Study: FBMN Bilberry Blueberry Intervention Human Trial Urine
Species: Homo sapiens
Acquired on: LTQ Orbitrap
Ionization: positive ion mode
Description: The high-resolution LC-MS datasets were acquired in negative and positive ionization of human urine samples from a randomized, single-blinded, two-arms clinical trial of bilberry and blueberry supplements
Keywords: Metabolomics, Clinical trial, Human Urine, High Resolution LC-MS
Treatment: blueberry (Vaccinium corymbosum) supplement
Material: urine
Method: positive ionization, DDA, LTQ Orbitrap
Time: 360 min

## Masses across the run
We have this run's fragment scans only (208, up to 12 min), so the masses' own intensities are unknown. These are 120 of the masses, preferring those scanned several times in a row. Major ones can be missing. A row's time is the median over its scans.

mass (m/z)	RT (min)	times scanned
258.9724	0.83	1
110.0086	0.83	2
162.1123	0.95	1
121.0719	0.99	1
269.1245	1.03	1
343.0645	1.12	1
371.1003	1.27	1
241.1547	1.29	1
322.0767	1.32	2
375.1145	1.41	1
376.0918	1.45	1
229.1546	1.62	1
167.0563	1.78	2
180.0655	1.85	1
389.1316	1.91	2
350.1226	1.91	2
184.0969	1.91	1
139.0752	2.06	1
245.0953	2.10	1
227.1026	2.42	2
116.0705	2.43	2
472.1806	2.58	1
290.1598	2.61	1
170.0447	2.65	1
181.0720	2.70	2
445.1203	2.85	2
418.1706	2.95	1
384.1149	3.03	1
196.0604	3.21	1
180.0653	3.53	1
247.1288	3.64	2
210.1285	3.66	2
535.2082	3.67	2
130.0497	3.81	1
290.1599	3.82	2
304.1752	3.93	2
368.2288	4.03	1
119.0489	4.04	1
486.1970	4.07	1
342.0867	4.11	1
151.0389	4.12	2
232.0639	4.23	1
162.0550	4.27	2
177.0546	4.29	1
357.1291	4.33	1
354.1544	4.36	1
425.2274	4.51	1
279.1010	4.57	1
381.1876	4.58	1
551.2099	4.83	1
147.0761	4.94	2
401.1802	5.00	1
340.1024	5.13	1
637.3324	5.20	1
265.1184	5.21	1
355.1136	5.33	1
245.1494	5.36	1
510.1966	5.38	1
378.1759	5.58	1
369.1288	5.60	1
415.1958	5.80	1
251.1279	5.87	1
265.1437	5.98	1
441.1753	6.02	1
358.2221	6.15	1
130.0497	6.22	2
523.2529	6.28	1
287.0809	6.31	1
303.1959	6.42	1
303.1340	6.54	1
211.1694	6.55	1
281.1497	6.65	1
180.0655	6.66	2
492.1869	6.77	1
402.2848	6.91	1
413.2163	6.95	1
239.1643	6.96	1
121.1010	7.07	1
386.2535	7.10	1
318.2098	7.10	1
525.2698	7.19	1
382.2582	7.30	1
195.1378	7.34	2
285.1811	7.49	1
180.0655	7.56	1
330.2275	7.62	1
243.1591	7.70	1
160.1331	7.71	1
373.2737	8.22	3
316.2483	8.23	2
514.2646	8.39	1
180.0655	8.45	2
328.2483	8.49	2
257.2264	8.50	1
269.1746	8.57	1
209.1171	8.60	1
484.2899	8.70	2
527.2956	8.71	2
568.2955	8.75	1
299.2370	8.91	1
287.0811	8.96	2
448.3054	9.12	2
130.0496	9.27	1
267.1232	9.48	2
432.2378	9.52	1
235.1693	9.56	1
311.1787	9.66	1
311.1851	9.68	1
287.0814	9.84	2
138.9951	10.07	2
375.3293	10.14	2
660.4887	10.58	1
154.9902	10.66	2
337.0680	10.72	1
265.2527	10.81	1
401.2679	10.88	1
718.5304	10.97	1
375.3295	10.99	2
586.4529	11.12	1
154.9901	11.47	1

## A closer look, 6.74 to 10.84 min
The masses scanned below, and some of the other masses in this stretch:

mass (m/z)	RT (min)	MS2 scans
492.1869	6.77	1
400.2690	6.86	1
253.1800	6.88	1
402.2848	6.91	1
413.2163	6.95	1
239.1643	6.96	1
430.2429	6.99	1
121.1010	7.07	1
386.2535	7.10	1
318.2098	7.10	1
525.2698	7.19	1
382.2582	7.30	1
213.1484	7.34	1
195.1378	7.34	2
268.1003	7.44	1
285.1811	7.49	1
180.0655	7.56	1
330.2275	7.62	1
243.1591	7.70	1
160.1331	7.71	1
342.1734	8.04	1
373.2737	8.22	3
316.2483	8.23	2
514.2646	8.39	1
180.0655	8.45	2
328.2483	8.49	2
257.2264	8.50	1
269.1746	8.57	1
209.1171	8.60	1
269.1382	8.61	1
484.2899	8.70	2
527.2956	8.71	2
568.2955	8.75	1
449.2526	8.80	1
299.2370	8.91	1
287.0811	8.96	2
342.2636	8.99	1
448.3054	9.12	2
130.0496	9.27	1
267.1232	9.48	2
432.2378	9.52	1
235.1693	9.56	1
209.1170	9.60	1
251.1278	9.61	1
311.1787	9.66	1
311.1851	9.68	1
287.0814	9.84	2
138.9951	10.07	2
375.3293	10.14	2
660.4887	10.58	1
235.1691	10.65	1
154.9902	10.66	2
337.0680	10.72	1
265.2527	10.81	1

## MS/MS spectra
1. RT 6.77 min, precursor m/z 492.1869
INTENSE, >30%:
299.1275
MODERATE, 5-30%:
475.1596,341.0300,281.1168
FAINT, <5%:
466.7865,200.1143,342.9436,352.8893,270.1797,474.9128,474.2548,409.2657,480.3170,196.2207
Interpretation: Likely formula C24H26O10 ([M+NH4]+, ion C24H30NO10+). A better scan would help confirm this.
Peaks: 475.1596 C24H27O10+ (NH3 lost); 299.1275 C18H19O4+; 281.1168 C18H17O3+

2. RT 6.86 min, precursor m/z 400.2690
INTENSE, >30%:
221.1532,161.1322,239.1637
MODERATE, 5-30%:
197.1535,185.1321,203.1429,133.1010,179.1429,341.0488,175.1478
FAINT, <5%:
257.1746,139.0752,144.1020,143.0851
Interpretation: Ion formula C21H38NO6+; adduct and structure open. Likely class: Fatty Acyls.
Peaks: 257.1746 C14H25O4+; 239.1637 C14H23O3+; 221.1532 C14H21O2+; 203.1429 C14H19O+; 197.1535 C12H21O2+; 185.1321 C14H17+; 179.1429 C12H19O+; 175.1478 C13H19+; 161.1322 C12H17+; 133.1010 C10H13+

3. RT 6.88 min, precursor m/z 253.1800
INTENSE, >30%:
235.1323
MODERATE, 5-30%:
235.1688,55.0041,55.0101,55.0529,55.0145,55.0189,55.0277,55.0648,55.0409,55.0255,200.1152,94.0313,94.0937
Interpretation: Precursor loses H2O to 235.1688.

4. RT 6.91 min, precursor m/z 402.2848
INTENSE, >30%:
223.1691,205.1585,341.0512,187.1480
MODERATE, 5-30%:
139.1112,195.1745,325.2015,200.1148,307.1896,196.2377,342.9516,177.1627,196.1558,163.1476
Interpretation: Best ion formula, uncertain: C21H40NO6+.
Peaks: 307.1896 C18H27O4+; 223.1691 C14H23O2+; 205.1585 C14H21O+; 195.1745 C13H23O+; 187.1480 C14H19+; 177.1627 C13H21+; 163.1476 C12H19+; 139.1112 C9H15O+

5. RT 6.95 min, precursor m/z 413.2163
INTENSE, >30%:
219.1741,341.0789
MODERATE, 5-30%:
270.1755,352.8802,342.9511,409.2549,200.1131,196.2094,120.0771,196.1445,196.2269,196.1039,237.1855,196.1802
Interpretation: Best ion formula, uncertain: C21H33O8+.
Peaks: 219.1741 C15H23O+

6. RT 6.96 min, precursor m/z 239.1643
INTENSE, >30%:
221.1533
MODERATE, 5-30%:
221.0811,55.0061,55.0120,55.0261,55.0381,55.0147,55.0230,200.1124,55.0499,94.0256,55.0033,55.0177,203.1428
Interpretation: Best ion formula, uncertain: C14H23O3+. Much of the strong signal is not assigned to this ion.

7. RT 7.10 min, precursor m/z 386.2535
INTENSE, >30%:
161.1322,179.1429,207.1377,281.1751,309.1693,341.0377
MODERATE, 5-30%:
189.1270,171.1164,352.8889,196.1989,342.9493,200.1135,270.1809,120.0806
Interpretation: Ion formula C20H36NO6+; adduct and structure open.
Peaks: 309.1693 C17H25O5+; 281.1751 C16H25O4+; 207.1377 C13H19O2+; 189.1270 C13H17O+; 179.1429 C12H19O+; 171.1164 C13H15+; 161.1322 C12H17+; 120.0806 C8H10N+

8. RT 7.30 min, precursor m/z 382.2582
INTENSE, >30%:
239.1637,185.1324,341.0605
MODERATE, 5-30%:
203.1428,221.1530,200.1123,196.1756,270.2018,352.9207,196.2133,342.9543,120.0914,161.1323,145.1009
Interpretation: Ion formula C21H36NO5+; adduct and structure open.
Peaks: 239.1637 C14H23O3+; 221.1530 C14H21O2+; 203.1428 C14H19O+; 185.1324 C14H17+; 161.1323 C12H17+; 145.1009 C11H13+

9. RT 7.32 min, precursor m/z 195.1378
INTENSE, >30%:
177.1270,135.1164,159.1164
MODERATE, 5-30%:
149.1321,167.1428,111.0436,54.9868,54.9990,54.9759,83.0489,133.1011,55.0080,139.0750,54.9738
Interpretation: Ion formula C12H19O2+; adduct and structure open.
Peaks: 177.1270 C12H17O+ (H2O lost); 167.1428 C11H19O+ (CO lost); 159.1164 C12H15+ (2 H2O lost); 149.1321 C11H17+ (CH2O2 lost); 139.0750 C8H11O2+ (C4H8 lost); 135.1164 C10H15+ (C2H4O2 lost); 133.1011 C10H13+ (C2H6O2 lost); 111.0436 C6H7O2+ (C6H12 lost); 83.0489 C5H7O+

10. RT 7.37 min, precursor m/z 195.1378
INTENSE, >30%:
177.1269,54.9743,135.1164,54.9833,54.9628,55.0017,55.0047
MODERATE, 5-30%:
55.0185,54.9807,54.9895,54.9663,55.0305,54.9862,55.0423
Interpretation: Ion formula C12H19O2+; adduct and structure open. Much of the strong signal is not assigned to this ion.

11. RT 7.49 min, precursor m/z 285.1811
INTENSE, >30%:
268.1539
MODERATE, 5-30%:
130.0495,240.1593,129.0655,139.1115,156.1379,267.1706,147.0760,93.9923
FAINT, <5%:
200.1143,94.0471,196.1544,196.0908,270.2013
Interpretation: Ion formula C14H25N2O4+; adduct and structure open.
Peaks: 268.1539 C14H22NO4+ (NH3 lost); 267.1706 C14H23N2O3+ (H2O lost); 240.1593 C13H22NO3+ (CH3NO lost); 156.1379 C9H18NO+; 147.0760 C5H11N2O3+; 139.1115 C9H15O+; 130.0495 C5H8NO3+; 129.0655 C5H9N2O2+; 93.9923 C4NO2+

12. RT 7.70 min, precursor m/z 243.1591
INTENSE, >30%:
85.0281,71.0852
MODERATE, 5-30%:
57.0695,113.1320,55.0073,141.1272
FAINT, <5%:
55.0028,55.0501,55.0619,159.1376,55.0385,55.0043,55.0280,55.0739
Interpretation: Best ion formula, uncertain: C13H23O4+.
Peaks: 141.1272 C9H17O+; 113.1320 C8H17+; 85.0281 C4H5O2+; 71.0852 C5H11+; 57.0695 C4H9+

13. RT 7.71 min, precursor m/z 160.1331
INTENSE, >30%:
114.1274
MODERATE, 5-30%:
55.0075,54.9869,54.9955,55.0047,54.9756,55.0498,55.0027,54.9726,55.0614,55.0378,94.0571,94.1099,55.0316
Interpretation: Ion formula C8H18NO2+; adduct and structure open.
Peaks: 114.1274 C7H16N+ (CH2O2 lost)

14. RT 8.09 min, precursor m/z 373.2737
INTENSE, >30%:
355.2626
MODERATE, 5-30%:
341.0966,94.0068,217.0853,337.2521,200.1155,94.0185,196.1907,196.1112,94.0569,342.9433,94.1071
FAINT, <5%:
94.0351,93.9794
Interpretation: Likely formula C24H36O3 ([M+H]+, ion C24H37O3+). Likely class: Steroids and steroid derivatives.
Peaks: 355.2626 C24H35O2+ (H2O lost); 337.2521 C24H33O+ (2 H2O lost); 217.0853 C13H13O3+

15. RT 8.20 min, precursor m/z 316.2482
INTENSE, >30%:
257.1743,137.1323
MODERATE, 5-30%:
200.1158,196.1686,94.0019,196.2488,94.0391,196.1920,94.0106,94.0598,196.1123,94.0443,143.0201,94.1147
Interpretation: Ion formula C17H34NO4+; adduct and structure open.

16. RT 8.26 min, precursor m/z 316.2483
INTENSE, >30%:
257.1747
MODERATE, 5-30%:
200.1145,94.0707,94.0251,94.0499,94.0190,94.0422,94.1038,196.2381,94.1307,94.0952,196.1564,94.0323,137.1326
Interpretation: Ion formula C17H34NO4+; adduct and structure open.
Peaks: 257.1747 C14H25O4+ (C3H9N lost); 137.1326 C10H17+; 94.0499 C2H8NO3+

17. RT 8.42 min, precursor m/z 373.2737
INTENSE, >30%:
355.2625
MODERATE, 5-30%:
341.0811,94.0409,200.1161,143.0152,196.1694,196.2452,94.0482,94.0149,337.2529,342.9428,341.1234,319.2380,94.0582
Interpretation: Ion formula C24H37O3+; adduct and structure open.
Peaks: 355.2625 C24H35O2+ (H2O lost); 337.2529 C24H33O+ (2 H2O lost)
Chance of each structure for C24H40O5 [M+H-2H2O]+: Muricholic acid, CC(CCC(=O)O)C1CCC2C3C(O)C(O)C4CC(O)CCC4(C)C3CCC12C (23%); other (77%)

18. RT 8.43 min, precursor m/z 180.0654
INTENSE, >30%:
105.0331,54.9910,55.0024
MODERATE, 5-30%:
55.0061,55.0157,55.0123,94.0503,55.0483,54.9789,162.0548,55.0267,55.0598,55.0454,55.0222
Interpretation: Tentatively Hippuric acid, O=C(O)CNC(=O)c1ccccc1 or a related isomer (C9H9NO3, [M+H]+). Much of the strong signal is not assigned to this ion.

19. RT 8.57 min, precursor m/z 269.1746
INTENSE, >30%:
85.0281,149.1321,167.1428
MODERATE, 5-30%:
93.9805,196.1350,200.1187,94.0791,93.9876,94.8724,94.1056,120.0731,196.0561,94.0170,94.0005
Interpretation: Best ion formula, uncertain: C15H25O4+. Possibly formed in the source.

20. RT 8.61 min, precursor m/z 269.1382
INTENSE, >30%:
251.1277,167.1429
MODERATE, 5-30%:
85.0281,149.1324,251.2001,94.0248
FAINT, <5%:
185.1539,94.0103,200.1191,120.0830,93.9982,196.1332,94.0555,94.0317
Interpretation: Ion formula C14H21O5+; adduct and structure open.
Peaks: 251.1277 C14H19O4+ (H2O lost); 185.1539 C11H21O2+ (C3O3 lost); 167.1429 C11H19O+; 149.1324 C11H17+; 85.0281 C4H5O2+

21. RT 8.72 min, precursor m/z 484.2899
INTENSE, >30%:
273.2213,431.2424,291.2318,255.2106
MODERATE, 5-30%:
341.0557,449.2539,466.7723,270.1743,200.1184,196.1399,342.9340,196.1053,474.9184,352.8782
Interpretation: Tentatively Androsterone glucuronide, CC12CCC3C(CCC4CC(OC5OC(C(=O)O)C(O)C(O)C5O)CCC43C)C1CCC2=O or a related isomer (C25H38O8, [M+NH4]+).
Peaks: 449.2539 C25H37O7+ (H2O + NH3 lost); 431.2424 C25H35O6+ (2 H2O + NH3 lost); 291.2318 C19H31O2+; 273.2213 C19H29O+; 255.2106 C19H27+

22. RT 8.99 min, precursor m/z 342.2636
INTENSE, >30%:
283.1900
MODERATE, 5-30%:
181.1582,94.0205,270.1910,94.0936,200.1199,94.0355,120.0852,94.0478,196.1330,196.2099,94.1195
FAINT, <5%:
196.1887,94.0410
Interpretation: Ion formula C19H36NO4+; adduct and structure open.
Peaks: 283.1900 C16H27O4+ (C3H9N lost); 196.1330 C11H18NO2+; 181.1582 C12H21O+

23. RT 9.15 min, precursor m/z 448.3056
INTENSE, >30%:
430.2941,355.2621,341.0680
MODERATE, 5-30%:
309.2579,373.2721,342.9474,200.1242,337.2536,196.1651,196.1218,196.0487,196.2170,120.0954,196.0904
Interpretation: Likely formula C26H41NO5 ([M+H]+, ion C26H42NO5+).

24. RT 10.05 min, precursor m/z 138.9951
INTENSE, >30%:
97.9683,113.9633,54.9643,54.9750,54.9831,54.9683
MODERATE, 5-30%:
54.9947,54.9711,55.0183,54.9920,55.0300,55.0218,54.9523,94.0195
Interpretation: Unknown.

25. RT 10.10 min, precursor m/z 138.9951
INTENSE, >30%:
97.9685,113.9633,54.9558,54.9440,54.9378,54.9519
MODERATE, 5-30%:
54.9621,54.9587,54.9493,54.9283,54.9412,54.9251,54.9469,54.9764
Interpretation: Likely inorganic or metal-containing ion.

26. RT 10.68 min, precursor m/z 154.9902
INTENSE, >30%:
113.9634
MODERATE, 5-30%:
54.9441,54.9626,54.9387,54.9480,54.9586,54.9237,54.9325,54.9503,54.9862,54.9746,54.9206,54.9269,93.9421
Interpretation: Likely inorganic or metal-containing ion.

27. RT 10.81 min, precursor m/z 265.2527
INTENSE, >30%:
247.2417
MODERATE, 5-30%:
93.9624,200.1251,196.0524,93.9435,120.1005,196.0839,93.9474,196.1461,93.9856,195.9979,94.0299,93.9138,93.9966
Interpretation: Best ion formula, uncertain: C18H33O+. Much of the strong signal is not assigned to this ion.

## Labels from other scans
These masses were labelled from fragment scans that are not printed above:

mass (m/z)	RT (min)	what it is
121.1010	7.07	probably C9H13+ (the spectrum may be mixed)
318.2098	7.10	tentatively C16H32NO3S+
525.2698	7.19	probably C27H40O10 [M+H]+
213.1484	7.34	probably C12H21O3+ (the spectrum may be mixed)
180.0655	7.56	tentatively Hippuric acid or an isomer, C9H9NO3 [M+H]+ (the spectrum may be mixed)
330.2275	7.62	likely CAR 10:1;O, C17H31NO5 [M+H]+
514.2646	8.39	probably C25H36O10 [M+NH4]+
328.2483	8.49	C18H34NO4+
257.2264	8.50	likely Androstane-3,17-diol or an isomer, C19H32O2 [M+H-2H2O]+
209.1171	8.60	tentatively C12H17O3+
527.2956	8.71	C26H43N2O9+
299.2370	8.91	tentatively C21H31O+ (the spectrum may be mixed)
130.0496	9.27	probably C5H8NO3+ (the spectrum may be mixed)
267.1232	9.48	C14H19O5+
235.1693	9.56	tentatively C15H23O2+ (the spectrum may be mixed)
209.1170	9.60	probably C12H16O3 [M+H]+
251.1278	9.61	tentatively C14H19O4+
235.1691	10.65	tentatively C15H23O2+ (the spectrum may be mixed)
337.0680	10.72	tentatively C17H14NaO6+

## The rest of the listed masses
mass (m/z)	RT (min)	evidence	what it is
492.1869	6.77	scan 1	probably C24H26O10 [M+NH4]+
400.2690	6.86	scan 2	C21H38NO6+
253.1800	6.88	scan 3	unlabelled
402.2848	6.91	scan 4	tentatively C21H40NO6+
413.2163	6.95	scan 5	tentatively C21H33O8+
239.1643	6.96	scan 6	tentatively C14H23O3+ (the spectrum may be mixed)
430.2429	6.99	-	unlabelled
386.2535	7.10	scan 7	C20H36NO6+
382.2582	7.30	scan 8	C21H36NO5+
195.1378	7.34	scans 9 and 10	C12H19O2+
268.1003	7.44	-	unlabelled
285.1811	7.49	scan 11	C14H25N2O4+
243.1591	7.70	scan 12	tentatively C13H23O4+
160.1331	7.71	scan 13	C8H18NO2+
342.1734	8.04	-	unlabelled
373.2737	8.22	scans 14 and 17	probably C24H36O3 [M+H]+
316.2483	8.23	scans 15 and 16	probably C17H34NO4+
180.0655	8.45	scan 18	tentatively Hippuric acid or an isomer, C9H9NO3 [M+H]+ (the spectrum may be mixed)
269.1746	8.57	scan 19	tentatively C15H25O4+
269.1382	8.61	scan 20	C14H21O5+
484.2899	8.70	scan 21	tentatively Androsterone glucuronide or an isomer, C25H38O8 [M+NH4]+
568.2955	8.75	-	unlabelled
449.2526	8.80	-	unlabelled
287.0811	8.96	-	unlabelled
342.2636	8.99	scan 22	C19H36NO4+
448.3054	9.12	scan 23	probably C26H41NO5 [M+H]+
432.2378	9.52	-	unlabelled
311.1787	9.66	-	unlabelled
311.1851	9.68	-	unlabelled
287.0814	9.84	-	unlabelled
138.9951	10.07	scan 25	probably an inorganic or metal-containing ion
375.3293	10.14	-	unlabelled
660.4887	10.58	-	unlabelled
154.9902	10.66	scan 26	probably an inorganic or metal-containing ion
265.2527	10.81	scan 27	tentatively C18H33O+ (the spectrum may be mixed)